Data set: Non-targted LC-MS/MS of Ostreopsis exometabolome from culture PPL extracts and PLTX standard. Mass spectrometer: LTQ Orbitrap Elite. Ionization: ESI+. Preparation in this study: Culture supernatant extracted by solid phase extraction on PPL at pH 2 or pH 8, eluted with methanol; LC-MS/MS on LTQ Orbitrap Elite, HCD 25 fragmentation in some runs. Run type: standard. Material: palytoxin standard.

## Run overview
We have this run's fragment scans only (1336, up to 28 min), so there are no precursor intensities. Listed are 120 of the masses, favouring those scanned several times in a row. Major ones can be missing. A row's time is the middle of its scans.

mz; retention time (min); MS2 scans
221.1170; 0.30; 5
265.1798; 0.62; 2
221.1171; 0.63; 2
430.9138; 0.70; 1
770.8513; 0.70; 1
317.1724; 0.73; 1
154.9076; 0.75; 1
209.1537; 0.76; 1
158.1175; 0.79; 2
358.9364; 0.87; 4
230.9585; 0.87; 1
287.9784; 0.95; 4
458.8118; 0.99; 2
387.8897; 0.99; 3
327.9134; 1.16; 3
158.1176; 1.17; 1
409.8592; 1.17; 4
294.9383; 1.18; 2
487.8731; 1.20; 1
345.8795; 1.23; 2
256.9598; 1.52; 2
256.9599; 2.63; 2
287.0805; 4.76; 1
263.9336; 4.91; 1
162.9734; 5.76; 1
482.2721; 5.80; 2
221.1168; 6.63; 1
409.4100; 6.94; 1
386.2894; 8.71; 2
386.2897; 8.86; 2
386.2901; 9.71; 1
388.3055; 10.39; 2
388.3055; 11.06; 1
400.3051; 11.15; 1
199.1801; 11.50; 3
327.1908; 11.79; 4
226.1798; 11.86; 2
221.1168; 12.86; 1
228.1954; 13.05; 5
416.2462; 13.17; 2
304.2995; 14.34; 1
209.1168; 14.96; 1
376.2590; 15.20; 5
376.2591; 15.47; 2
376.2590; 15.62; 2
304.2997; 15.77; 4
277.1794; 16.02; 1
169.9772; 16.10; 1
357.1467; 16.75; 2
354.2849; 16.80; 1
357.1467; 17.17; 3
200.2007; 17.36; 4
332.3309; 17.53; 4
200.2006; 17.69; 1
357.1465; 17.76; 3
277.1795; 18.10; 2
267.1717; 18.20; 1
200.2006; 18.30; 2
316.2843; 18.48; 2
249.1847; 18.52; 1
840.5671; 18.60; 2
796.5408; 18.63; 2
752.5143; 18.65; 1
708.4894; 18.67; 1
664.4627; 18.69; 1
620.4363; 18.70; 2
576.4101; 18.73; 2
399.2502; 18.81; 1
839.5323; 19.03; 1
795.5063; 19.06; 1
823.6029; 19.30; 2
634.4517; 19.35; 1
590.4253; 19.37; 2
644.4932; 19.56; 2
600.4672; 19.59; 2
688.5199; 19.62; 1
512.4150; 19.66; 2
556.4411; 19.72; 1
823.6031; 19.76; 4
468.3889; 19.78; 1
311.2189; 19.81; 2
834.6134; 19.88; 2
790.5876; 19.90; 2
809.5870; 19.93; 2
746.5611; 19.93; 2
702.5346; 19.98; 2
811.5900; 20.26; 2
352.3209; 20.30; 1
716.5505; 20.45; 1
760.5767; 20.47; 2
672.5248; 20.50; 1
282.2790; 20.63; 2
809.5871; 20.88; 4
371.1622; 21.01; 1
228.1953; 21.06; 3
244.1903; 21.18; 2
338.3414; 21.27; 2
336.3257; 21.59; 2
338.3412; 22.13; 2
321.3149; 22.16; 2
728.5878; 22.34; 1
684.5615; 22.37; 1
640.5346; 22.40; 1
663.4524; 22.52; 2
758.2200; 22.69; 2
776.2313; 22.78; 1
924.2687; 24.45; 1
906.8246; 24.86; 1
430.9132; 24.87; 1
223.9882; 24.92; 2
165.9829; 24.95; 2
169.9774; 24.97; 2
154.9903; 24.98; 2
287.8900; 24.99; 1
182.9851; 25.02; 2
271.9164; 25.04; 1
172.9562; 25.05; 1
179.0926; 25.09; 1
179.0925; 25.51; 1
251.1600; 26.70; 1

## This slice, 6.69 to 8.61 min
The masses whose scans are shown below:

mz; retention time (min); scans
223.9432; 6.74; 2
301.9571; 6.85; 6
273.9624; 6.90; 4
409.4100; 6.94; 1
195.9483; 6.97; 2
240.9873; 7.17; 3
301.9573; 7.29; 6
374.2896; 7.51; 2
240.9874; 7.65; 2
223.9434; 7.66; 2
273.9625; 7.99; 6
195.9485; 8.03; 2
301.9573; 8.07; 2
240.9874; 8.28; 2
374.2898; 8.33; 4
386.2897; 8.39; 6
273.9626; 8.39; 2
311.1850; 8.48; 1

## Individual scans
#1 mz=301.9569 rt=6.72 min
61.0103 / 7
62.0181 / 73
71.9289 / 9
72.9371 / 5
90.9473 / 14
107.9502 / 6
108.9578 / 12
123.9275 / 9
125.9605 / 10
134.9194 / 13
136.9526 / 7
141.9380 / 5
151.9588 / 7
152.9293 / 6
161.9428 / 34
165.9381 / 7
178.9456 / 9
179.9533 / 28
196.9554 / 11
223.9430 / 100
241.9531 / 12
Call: Reads as inorganic or metal-containing ion. (p = 0.80)

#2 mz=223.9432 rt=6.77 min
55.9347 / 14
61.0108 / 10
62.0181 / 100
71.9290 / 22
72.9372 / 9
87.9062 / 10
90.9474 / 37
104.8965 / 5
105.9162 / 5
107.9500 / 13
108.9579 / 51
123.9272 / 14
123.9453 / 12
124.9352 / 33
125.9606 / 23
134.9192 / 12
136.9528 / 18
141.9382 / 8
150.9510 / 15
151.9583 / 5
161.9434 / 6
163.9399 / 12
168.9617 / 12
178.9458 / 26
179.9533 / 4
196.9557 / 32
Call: Reads as inorganic or metal-containing ion. (p = 0.80)

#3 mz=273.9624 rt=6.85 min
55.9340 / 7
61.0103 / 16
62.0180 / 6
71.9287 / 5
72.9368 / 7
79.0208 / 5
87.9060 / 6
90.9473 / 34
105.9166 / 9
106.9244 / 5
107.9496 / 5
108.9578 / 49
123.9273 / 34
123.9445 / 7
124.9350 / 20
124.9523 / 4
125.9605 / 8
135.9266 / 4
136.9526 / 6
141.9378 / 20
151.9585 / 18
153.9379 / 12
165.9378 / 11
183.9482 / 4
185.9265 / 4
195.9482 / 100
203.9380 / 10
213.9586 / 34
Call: Reads as inorganic or metal-containing ion. (p = 0.80)

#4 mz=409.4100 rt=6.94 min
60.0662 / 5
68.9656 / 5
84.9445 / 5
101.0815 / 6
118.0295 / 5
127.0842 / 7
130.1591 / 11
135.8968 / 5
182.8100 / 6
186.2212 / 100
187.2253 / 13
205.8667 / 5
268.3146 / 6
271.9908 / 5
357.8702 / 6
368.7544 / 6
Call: No annotation.

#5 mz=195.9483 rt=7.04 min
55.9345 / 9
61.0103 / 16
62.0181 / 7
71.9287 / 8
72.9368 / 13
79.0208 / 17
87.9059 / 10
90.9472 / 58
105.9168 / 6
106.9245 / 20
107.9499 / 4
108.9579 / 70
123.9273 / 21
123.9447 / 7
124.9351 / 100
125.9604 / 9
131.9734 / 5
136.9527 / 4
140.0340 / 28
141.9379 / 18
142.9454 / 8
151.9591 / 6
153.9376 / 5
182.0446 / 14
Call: Reads as inorganic or metal-containing ion. (p = 0.80)

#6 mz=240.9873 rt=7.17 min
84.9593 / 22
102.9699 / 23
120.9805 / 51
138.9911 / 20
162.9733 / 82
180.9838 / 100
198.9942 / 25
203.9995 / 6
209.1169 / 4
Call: Best ion formula, uncertain: C7H7FN2NaOS2+. (p = 0.51)

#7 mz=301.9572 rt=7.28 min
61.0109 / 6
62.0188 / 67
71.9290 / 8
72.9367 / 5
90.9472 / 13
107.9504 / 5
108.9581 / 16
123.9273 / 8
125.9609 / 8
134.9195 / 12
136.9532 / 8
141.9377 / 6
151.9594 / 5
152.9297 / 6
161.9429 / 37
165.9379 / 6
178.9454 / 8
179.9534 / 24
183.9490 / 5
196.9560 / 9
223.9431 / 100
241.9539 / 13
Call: Reads as inorganic or metal-containing ion. (p = 0.80)

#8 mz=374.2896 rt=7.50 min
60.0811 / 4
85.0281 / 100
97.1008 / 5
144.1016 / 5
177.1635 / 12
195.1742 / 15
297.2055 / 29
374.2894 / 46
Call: Peaks explained: 297.2055 C17H29O4+, 85.0281 C4H5O2+. [M+H]+ of CAR 13:0;O, C20H39NO5 (rule-based lipid annotation). Only the carbons, unsaturation and extra oxygens of the chain are known.

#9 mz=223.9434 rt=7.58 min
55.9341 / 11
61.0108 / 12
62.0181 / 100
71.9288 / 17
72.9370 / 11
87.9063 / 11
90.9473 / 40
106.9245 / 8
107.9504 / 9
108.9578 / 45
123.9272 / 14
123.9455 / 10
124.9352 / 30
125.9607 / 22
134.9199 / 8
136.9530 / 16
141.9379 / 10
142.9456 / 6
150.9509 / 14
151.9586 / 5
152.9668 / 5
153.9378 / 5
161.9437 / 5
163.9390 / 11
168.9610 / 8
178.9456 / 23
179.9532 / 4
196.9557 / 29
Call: Reads as inorganic or metal-containing ion. (p = 0.80)

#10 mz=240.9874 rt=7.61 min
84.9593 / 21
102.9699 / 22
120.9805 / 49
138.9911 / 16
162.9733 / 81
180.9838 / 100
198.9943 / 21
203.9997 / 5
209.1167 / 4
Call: Best ion formula, uncertain: C7H7FN2NaOS2+. (p = 0.51)

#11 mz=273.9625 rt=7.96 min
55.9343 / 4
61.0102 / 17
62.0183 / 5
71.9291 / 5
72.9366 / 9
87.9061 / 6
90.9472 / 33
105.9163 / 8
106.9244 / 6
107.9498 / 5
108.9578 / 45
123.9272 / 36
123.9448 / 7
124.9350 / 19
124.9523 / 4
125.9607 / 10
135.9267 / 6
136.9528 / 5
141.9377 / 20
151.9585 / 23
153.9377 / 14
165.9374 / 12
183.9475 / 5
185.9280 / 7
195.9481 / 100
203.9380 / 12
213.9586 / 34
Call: Reads as inorganic or metal-containing ion. (p = 0.80)

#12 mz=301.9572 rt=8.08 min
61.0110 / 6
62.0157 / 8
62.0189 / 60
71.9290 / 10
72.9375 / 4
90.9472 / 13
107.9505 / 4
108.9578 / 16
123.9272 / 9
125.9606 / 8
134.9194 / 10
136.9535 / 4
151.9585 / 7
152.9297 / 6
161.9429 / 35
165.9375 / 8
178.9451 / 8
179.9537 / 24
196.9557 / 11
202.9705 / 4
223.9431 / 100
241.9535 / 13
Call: Reads as inorganic or metal-containing ion. (p = 0.80)

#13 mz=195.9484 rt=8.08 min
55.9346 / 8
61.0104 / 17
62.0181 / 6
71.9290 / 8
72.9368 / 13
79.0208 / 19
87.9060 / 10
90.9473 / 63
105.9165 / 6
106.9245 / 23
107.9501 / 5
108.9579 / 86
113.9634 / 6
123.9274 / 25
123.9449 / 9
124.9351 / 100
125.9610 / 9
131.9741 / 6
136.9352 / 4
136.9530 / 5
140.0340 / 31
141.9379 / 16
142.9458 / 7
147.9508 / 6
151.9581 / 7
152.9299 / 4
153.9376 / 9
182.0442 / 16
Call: Reads as inorganic or metal-containing ion. (p = 0.80)

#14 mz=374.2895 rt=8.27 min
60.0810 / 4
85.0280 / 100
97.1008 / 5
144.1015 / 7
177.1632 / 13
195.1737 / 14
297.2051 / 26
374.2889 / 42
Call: Peaks explained: 297.2051 C17H29O4+, 195.1737 C13H23O+, 177.1632 C13H21+, 144.1015 C7H14NO2+, 97.1008 C7H13+, 85.0280 C4H5O2+. Level 3: CAR 13:0;O | C20H39NO5 | [M+H]+.

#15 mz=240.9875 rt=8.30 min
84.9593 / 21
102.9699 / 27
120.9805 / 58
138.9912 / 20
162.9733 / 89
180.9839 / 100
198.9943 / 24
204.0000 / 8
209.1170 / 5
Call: Best ion formula, uncertain: C7H7FN2NaOS2+. (p = 0.51)

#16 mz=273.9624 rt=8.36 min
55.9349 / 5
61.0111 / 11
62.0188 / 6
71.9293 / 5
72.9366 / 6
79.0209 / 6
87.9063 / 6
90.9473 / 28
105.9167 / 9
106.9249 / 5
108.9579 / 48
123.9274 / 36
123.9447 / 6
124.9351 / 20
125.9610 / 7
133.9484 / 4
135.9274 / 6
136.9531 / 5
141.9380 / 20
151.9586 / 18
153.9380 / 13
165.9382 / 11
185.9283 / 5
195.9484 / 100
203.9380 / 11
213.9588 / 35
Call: Reads as inorganic or metal-containing ion. (p = 0.80)

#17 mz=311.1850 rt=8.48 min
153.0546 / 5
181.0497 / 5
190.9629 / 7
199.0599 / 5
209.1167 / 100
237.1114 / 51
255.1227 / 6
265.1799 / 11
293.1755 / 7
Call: C17H27O5+; most likely C17H26O5 as [M+H]+. No structure assigned. (p = 0.81)

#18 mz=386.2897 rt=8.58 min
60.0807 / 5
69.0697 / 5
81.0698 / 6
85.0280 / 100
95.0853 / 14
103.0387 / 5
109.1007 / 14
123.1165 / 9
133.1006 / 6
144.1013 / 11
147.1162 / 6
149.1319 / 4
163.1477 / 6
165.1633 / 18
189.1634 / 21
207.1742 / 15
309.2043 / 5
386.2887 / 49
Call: Assigned ions: 189.1634 C14H21+, 165.1633 C12H21+, 85.0280 C4H5O2+. acylcarnitine; CAR 14:1;O; C21H39NO5; [M+H]+.

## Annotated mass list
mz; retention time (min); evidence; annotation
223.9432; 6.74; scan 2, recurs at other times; probably an inorganic or metal-containing ion (perhaps background, or a peak's tail)
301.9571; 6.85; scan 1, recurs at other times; probably an inorganic or metal-containing ion (perhaps background, or a peak's tail)
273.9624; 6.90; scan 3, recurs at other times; probably an inorganic or metal-containing ion (perhaps background, or a peak's tail)
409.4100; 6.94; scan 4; not assigned
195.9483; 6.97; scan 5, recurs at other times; probably an inorganic or metal-containing ion (perhaps background, or a peak's tail)
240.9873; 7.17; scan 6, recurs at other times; tentatively C7H7FN2NaOS2+ (perhaps background, or a peak's tail)
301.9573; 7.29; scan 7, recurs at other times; probably an inorganic or metal-containing ion (perhaps background, or a peak's tail)
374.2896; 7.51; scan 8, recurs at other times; CAR 13:0;O, C20H39NO5 [M+H]+ (perhaps background, or a peak's tail)
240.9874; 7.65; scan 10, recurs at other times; tentatively C7H7FN2NaOS2+ (perhaps background, or a peak's tail)
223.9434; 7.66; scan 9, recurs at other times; probably an inorganic or metal-containing ion (perhaps background, or a peak's tail)
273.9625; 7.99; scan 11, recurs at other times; probably an inorganic or metal-containing ion (perhaps background, or a peak's tail)
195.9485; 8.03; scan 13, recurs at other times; probably an inorganic or metal-containing ion (perhaps background, or a peak's tail)
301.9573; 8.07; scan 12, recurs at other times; probably an inorganic or metal-containing ion (perhaps background, or a peak's tail)
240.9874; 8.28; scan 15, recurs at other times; tentatively C7H7FN2NaOS2+ (perhaps background, or a peak's tail)
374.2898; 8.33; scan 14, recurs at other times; CAR 13:0;O, C20H39NO5 [M+H]+ (perhaps background, or a peak's tail)
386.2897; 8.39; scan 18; CAR 14:1;O, C21H39NO5 [M+H]+
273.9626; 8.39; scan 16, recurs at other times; probably an inorganic or metal-containing ion (perhaps background, or a peak's tail)
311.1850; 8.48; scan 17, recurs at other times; probably C17H26O5 [M+H]+ (perhaps background, or a peak's tail)